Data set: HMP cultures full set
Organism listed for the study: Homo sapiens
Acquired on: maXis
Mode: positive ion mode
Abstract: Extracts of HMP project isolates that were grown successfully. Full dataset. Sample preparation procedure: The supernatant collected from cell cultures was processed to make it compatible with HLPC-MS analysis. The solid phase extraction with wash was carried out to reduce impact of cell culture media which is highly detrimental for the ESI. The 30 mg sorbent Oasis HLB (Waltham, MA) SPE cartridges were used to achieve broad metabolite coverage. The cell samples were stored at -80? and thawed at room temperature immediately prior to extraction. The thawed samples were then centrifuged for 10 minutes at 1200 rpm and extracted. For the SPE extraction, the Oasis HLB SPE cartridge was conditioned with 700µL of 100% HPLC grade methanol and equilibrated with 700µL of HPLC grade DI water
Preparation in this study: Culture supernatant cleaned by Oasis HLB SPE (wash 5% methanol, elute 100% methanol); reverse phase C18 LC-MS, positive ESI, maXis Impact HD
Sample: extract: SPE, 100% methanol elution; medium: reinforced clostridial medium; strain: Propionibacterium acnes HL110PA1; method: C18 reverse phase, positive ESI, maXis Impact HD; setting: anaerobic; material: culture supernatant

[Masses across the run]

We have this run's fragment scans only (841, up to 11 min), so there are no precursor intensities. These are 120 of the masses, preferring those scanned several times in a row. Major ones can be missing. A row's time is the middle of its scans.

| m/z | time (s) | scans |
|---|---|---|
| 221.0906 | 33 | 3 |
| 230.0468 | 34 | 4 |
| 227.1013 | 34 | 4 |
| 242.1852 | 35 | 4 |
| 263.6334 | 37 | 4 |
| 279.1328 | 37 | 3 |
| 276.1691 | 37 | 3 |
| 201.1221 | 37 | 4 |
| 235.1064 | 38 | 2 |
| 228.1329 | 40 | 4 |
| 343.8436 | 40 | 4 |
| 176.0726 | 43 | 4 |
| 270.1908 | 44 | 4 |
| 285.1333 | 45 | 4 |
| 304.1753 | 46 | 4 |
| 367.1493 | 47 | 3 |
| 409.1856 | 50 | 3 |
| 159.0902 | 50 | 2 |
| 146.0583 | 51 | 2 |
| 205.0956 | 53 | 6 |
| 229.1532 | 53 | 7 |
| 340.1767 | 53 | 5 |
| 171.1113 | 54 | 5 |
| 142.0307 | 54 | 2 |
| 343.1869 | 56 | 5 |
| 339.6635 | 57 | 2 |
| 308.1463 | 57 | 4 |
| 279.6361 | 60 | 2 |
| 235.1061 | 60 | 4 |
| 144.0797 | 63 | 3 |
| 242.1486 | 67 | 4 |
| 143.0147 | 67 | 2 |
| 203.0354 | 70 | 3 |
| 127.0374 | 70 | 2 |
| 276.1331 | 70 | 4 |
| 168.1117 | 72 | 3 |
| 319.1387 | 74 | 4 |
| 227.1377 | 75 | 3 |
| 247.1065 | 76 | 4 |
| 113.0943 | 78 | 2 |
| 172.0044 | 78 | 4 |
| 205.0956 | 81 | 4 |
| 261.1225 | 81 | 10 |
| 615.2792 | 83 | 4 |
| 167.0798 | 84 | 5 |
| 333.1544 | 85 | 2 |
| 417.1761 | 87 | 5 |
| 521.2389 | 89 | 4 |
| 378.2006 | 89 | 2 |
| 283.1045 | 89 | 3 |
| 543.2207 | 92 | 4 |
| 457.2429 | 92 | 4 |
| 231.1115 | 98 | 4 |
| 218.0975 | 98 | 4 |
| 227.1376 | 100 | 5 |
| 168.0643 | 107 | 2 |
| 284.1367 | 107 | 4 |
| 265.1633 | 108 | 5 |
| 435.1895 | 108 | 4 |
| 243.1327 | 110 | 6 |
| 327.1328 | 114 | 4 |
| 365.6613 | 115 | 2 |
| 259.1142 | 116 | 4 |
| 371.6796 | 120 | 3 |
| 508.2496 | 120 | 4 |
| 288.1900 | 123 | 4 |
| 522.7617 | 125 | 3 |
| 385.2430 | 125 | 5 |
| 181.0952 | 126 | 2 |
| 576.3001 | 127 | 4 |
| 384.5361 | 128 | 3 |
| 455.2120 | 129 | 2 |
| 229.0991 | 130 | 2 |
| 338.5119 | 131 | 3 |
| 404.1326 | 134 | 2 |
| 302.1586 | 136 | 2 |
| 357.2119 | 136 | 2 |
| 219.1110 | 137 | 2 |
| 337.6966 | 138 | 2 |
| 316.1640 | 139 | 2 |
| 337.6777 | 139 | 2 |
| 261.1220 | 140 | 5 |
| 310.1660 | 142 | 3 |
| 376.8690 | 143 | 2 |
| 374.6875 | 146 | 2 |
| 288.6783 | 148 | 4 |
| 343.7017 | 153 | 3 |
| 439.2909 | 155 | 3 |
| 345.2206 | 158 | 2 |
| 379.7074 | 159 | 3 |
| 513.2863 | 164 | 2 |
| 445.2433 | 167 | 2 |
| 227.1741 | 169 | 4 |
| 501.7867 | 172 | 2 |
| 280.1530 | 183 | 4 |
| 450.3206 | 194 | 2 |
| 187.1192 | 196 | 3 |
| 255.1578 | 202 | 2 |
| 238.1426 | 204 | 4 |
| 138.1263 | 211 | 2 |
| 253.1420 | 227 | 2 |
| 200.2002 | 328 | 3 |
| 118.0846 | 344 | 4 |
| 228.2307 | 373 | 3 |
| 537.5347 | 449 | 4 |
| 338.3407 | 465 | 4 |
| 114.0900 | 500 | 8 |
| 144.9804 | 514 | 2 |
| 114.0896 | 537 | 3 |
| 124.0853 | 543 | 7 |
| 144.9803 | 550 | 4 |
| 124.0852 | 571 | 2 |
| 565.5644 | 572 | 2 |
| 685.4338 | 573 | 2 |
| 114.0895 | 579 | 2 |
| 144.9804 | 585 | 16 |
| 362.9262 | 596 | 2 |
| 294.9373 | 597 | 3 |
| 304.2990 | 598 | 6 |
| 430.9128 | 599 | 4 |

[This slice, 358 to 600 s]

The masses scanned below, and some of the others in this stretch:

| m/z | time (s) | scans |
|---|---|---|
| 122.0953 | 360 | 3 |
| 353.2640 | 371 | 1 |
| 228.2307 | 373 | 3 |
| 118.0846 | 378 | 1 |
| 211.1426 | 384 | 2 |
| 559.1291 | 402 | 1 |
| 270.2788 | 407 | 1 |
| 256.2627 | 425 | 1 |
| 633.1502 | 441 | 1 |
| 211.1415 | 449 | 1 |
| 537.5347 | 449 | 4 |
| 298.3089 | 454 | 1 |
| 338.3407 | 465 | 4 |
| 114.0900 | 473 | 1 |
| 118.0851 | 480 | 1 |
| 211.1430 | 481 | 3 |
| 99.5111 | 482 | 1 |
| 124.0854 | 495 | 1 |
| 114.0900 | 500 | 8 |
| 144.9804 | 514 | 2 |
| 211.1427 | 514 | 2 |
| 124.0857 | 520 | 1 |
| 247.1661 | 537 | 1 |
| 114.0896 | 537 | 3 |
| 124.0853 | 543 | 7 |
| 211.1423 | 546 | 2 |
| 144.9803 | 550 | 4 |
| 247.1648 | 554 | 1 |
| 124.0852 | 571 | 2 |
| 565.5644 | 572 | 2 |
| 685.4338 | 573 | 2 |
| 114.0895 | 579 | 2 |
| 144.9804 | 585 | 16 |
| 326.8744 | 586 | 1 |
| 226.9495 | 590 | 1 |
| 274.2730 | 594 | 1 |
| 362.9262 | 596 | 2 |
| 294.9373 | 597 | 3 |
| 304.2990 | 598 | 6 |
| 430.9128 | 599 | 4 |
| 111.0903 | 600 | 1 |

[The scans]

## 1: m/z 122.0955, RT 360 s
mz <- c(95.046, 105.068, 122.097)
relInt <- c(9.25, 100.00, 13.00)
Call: Ion formula probably C8H12N+. A better scan would help confirm this.

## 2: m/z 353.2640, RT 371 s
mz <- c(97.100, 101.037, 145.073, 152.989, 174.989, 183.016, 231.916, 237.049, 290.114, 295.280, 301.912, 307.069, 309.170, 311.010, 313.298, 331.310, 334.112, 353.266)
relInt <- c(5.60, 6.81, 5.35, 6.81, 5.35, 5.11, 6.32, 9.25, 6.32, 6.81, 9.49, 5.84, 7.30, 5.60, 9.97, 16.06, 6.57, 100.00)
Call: Ion formula probably C19H38NaO4+. Another ion of the same compound would help confirm this.

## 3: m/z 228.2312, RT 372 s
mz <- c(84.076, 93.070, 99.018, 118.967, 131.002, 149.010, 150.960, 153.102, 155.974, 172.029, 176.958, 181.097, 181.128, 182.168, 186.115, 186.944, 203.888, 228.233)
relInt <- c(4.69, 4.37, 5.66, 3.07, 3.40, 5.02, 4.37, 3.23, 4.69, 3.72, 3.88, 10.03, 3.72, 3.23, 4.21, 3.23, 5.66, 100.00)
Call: Ion formula probably C14H30NO+. A better scan would help confirm this.

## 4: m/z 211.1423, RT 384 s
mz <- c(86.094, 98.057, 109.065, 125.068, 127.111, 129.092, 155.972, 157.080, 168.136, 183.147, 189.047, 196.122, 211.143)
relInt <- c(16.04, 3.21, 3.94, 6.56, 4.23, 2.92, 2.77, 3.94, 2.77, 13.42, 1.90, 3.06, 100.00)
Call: Composition C11H19N2O2+; not identified further. A better scan would help confirm this.

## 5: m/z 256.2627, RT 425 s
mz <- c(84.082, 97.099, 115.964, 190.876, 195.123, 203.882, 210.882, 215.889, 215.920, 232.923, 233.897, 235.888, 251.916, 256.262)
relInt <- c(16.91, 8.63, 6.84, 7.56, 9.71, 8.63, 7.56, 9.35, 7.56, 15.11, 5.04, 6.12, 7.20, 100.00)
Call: Composition C16H34NO+; not identified further. A better scan would help confirm this.

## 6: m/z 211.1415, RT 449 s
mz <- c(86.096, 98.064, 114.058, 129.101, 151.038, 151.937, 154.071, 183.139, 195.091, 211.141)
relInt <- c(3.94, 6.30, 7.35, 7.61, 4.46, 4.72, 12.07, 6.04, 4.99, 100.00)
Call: Ion formula probably C9H20N2NaO2+. A better scan would help confirm this.

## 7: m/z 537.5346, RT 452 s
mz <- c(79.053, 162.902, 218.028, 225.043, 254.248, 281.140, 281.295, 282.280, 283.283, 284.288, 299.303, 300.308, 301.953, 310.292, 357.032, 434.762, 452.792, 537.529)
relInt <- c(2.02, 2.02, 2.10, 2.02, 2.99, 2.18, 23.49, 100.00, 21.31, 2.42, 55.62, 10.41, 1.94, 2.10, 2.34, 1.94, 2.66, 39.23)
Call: Tentatively N-[2-(hexadecanoylamino)ethyl]hexadecanamide, CCCCCCCCCCCCCCCC(=O)NCCNC(=O)CCCCCCCCCCCCCCC or a related isomer (C34H68N2O2, [M+H]+). Class: Fatty Acyls.
Peak formulas, by exact mass:
  m/z 537.529 C34H69N2O2+ precursor
  m/z 299.303 C18H39N2O+
  m/z 282.280 C18H36NO+
  m/z 281.295 C18H37N2+

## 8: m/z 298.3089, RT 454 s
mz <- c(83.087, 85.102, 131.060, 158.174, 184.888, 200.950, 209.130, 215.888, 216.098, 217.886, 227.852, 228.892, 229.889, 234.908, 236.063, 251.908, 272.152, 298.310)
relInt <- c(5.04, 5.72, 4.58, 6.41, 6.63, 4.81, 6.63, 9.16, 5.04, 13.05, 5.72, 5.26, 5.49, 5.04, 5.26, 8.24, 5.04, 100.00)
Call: Ion formula probably C19H40NO+. A better scan would help confirm this.

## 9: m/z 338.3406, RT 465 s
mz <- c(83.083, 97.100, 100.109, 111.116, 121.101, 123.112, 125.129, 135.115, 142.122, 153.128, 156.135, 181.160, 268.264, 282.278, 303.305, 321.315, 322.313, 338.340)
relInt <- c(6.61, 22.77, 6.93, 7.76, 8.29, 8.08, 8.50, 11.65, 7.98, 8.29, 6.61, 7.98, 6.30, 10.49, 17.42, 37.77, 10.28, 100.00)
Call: Tentatively the lipid FA 22:1 amide (C22H43NO, [M+H]+).
Peak formulas, by exact mass:
  m/z 338.340 C22H44NO+ precursor
  m/z 321.315 C22H41O+ loss of NH3
  m/z 303.305 C22H39+ loss of H2O + NH3
  m/z 282.278 C18H36NO+ loss of C4H8
  m/z 268.264 C17H34NO+ loss of C5H10
  m/z 142.122 C8H16NO+
  m/z 121.101 C9H13+
  m/z 111.116 C8H15+
  m/z 97.100 C7H13+

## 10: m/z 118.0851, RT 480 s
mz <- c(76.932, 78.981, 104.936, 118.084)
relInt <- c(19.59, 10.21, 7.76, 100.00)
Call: Likely inorganic or metal-containing ion. A better scan would help confirm this.

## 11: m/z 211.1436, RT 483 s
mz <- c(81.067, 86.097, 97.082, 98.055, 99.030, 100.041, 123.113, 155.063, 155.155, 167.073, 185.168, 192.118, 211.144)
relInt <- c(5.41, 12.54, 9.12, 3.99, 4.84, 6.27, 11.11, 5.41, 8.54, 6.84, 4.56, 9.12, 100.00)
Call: Ion formula probably C11H19N2O2+.

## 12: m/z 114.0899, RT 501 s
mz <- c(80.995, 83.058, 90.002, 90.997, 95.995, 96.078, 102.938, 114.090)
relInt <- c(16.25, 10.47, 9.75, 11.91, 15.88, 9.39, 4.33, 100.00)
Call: Ion formula probably C6H12NO+.

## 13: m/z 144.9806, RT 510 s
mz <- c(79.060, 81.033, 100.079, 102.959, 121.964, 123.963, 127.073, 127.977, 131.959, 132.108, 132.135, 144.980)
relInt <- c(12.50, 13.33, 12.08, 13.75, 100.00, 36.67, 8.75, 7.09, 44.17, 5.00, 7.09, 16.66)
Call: Ion formula probably C2H7ClO3P+. A better scan would help confirm this. Some main peaks are unassigned, so the spectrum may be mixed.

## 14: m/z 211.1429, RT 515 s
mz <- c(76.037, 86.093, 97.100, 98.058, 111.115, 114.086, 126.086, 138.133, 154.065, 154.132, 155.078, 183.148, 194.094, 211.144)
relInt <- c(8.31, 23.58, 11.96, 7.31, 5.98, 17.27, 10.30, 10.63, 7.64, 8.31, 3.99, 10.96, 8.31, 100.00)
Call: Ion formula probably C11H19N2O2+.

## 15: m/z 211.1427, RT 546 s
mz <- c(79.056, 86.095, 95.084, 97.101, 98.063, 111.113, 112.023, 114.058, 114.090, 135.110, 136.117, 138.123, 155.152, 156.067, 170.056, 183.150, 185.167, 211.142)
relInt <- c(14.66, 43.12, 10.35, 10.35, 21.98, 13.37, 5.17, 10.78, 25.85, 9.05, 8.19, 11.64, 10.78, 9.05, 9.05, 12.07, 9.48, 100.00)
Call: Tentatively Cyclo(proline-leucine), CC(C)CC1NC(=O)C2CCCN2C1=O or a related isomer (C11H18N2O2, [M+H]+).

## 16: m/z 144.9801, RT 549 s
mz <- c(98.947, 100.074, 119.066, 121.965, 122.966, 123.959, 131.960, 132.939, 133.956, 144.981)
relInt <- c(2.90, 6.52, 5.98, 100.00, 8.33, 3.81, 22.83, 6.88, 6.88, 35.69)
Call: Likely inorganic or metal-containing ion.

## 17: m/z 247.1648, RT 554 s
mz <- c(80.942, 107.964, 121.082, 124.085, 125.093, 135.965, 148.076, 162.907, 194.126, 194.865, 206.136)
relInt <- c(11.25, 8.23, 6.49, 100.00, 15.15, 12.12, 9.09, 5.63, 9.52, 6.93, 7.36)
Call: Ion formula probably C12H19N6+. A better scan would help confirm this. Some main peaks are unassigned, so the spectrum may be mixed.

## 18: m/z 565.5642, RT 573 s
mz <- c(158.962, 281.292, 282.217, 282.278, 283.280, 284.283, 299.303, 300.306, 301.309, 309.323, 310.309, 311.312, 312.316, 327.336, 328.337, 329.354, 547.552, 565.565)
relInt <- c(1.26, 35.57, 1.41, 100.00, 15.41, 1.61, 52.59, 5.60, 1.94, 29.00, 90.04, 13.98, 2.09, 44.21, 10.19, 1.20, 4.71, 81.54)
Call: [M+H]+ of C36H72N2O2; probably N-[2-(hexadecanoylamino)ethyl]octadecanamide, CCCCCCCCCCCCCCCCCC(=O)NCCNC(=O)CCCCCCCCCCCCCCC or a near isomer. Class: Fatty Acyls.
Peak formulas, by exact mass:
  m/z 565.565 C36H73N2O2+ precursor
  m/z 547.552 C36H71N2O+ loss of H2O
  m/z 327.336 C20H43N2O+
  m/z 310.309 C20H40NO+
  m/z 309.323 C20H41N2+
  m/z 299.303 C18H39N2O+
  m/z 282.278 C18H36NO+

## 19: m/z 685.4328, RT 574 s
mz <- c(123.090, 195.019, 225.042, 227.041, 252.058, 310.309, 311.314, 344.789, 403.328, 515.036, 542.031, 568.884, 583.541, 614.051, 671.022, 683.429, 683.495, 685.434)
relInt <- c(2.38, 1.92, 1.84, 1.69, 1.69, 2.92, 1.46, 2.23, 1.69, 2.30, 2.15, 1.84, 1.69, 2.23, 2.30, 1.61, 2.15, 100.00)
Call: Ion formula probably C42H63NaO4P+. A better scan would help confirm this.

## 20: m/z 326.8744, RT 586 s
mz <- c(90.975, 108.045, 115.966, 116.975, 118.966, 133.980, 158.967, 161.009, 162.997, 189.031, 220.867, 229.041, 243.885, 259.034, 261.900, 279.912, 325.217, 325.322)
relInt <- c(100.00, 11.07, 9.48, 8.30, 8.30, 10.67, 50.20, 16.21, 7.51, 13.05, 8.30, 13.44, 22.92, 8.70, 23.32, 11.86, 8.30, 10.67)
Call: Likely salt cluster ion: C2H4O4Cl2F3Na3K+. A better scan would help confirm this.

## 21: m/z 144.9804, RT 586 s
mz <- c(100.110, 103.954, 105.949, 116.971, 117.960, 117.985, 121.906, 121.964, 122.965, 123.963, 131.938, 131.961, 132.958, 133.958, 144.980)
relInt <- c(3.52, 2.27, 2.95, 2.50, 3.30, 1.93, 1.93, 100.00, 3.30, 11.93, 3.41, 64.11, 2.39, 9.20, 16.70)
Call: Likely inorganic or metal-containing ion.

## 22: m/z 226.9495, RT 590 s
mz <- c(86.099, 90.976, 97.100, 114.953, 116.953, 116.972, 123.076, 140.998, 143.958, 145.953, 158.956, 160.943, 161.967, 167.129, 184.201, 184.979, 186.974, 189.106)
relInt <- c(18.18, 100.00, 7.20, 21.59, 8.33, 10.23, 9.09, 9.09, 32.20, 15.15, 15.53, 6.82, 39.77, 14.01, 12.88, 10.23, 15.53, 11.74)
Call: Ion formula probably C5H7O4S3+. A better scan would help confirm this. Some main peaks are unassigned, so the spectrum may be mixed.

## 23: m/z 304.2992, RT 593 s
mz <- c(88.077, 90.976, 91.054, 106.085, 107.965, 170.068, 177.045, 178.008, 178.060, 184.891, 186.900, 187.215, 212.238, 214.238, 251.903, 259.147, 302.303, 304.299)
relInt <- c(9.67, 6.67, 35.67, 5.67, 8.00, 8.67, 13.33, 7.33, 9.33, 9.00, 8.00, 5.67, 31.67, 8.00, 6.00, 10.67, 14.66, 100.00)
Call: Tentatively Benzododecinium, CCCCCCCCCCCC[N+](C)(C)Cc1ccccc1 or a related isomer (C21H38N, [M]+).

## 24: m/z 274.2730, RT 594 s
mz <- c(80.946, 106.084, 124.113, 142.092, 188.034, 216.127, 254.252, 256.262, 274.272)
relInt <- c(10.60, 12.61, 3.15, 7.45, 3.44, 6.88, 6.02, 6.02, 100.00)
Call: Ion formula probably C16H36NO2+. A better scan would help confirm this.

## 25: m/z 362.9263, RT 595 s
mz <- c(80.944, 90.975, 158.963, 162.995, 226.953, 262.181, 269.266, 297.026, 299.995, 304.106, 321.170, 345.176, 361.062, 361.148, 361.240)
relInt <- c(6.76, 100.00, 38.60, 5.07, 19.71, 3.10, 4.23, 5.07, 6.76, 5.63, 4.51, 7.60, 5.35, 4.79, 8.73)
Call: Likely salt cluster ion.

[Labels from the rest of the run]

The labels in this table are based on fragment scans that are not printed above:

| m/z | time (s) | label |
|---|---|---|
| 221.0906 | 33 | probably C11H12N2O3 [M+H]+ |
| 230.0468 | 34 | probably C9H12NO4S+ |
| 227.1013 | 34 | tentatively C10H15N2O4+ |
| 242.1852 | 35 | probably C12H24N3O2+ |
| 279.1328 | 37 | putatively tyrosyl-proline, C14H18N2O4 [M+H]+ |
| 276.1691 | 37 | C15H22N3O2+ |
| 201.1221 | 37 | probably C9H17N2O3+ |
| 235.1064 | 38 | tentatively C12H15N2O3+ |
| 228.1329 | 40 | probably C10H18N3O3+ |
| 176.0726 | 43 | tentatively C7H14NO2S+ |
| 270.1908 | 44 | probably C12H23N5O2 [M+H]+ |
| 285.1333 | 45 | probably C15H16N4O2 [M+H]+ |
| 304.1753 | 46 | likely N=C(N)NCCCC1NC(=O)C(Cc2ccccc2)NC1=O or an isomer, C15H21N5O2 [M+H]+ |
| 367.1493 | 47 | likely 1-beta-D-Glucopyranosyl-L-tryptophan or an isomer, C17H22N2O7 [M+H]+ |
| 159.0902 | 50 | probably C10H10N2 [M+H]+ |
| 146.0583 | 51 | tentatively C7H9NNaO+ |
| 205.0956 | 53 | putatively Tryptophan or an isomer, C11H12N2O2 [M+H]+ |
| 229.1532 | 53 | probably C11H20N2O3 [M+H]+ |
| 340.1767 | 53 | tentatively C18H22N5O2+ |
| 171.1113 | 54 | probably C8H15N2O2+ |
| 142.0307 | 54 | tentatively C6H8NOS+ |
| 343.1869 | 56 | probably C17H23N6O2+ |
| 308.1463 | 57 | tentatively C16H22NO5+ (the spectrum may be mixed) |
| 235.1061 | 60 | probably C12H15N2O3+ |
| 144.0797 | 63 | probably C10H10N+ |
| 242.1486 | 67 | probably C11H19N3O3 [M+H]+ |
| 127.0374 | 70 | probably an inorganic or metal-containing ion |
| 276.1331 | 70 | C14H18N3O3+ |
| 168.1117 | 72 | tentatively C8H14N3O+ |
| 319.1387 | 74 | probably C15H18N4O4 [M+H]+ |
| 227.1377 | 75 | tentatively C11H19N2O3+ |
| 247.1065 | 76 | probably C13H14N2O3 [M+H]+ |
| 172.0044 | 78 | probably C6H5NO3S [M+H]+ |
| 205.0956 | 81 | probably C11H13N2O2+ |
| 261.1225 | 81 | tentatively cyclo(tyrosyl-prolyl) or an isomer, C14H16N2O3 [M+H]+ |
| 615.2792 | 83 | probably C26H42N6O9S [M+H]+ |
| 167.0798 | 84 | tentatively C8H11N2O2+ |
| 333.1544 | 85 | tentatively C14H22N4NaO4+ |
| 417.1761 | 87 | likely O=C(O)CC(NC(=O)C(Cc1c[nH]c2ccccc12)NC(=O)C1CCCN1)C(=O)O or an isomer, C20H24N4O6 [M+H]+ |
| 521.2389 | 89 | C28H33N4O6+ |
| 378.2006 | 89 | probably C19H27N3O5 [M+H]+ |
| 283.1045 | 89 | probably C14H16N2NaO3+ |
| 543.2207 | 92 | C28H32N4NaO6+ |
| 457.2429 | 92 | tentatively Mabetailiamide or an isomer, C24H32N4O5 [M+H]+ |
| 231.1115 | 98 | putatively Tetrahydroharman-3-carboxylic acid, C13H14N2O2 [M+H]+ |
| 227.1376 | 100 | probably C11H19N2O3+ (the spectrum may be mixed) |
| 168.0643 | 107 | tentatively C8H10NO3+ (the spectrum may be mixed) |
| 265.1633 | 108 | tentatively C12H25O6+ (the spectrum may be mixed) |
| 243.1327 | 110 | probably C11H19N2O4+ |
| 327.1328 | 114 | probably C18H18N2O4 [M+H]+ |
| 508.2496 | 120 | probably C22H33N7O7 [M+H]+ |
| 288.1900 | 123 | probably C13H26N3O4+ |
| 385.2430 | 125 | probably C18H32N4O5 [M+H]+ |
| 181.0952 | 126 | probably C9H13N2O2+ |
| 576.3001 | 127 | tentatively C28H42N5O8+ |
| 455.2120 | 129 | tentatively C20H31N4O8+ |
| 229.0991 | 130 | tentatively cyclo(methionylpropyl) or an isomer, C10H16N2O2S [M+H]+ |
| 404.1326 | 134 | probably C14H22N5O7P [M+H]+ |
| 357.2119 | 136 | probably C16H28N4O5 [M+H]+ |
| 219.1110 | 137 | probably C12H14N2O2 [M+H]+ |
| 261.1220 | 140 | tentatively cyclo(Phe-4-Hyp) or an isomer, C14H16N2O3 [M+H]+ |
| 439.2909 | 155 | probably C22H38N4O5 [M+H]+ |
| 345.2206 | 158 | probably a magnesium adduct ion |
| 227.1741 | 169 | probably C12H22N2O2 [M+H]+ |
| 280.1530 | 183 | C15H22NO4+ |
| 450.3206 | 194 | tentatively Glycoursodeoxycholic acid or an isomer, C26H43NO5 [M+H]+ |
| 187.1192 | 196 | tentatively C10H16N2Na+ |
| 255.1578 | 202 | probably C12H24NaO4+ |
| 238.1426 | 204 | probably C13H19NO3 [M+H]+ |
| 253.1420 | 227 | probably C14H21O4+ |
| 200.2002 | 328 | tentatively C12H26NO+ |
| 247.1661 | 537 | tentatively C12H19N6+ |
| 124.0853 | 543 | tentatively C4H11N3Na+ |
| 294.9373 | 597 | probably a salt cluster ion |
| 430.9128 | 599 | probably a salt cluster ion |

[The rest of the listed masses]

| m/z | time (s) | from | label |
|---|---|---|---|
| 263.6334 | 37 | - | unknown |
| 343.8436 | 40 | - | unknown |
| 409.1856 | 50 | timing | probably [2M+H]+ of the molecule that gives 205.0956 (putatively Tryptophan or an isomer) |
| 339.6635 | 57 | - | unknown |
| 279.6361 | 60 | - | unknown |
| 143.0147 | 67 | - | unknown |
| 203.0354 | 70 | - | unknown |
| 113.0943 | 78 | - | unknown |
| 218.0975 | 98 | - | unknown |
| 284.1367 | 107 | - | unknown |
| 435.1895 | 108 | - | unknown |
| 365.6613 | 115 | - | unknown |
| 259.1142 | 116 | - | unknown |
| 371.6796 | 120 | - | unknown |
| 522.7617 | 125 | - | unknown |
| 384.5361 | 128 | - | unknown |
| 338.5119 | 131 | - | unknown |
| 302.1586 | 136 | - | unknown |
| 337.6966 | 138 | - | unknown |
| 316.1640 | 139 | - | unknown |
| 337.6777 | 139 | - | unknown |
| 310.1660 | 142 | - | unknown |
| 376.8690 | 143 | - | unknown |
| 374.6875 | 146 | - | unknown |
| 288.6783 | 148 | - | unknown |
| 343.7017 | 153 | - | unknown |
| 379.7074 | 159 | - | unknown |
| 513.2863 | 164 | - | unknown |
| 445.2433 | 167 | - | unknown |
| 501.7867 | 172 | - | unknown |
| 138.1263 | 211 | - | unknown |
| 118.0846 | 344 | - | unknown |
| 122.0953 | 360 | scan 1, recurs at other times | tentatively C8H12N+ (perhaps background, or a peak's tail) |
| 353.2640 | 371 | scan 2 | tentatively C19H38NaO4+ |
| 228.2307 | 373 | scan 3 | tentatively C14H30NO+ |
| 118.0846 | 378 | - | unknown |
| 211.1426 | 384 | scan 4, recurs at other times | probably C11H19N2O2+ (perhaps background, or a peak's tail) |
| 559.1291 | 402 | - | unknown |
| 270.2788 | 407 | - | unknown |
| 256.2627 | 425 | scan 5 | probably C16H34NO+ |
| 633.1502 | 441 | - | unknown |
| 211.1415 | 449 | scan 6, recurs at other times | tentatively C9H20N2NaO2+ (perhaps background, or a peak's tail) |
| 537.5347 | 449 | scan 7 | tentatively N-[2-(hexadecanoylamino)ethyl]hexadecanamide or an isomer, C34H68N2O2 [M+H]+, usually a lab contaminant |
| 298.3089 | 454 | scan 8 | tentatively C19H40NO+ |
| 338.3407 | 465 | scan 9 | tentatively FA 22:1 amide, C22H43NO [M+H]+, usually a lab contaminant |
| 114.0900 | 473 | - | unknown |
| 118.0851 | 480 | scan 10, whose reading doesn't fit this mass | unknown |
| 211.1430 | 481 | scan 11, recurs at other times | tentatively C11H19N2O2+ (perhaps background, or a peak's tail) |
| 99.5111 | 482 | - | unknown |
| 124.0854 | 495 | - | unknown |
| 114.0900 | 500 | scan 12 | tentatively C6H12NO+ |
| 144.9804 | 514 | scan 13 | tentatively C2H7ClO3P+ (the spectrum may be mixed) |
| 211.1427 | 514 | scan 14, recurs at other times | tentatively C11H19N2O2+ (perhaps background, or a peak's tail) |
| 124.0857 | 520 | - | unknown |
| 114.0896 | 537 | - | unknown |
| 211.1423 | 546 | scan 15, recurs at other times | tentatively Cyclo(proline-leucine) or an isomer, C11H18N2O2 [M+H]+ (perhaps background, or a peak's tail) |
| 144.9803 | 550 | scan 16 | probably an inorganic or metal-containing ion |
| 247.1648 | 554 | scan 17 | tentatively C12H19N6+ (the spectrum may be mixed) |
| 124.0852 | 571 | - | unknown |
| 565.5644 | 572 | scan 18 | likely N-[2-(hexadecanoylamino)ethyl]octadecanamide or an isomer, C36H72N2O2 [M+H]+, usually a lab contaminant |
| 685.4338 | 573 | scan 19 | tentatively C42H63NaO4P+ |
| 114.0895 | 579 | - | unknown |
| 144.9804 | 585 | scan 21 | probably an inorganic or metal-containing ion |
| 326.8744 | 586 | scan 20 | probably a salt cluster ion |
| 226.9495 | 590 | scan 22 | tentatively C5H7O4S3+ (the spectrum may be mixed) |
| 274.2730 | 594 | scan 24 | tentatively C16H36NO2+ |
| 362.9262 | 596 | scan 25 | probably a salt cluster ion |
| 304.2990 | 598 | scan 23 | tentatively Benzododecinium or an isomer, C21H38N [M]+, usually a lab contaminant |
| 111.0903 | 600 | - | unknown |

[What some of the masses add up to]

- At 53 s, 2 masses probably come from one molecule, putatively Tryptophan or an isomer (C11H12N2O2): 205.0956 [M+H]+ and 409.1856 [2M+H]+.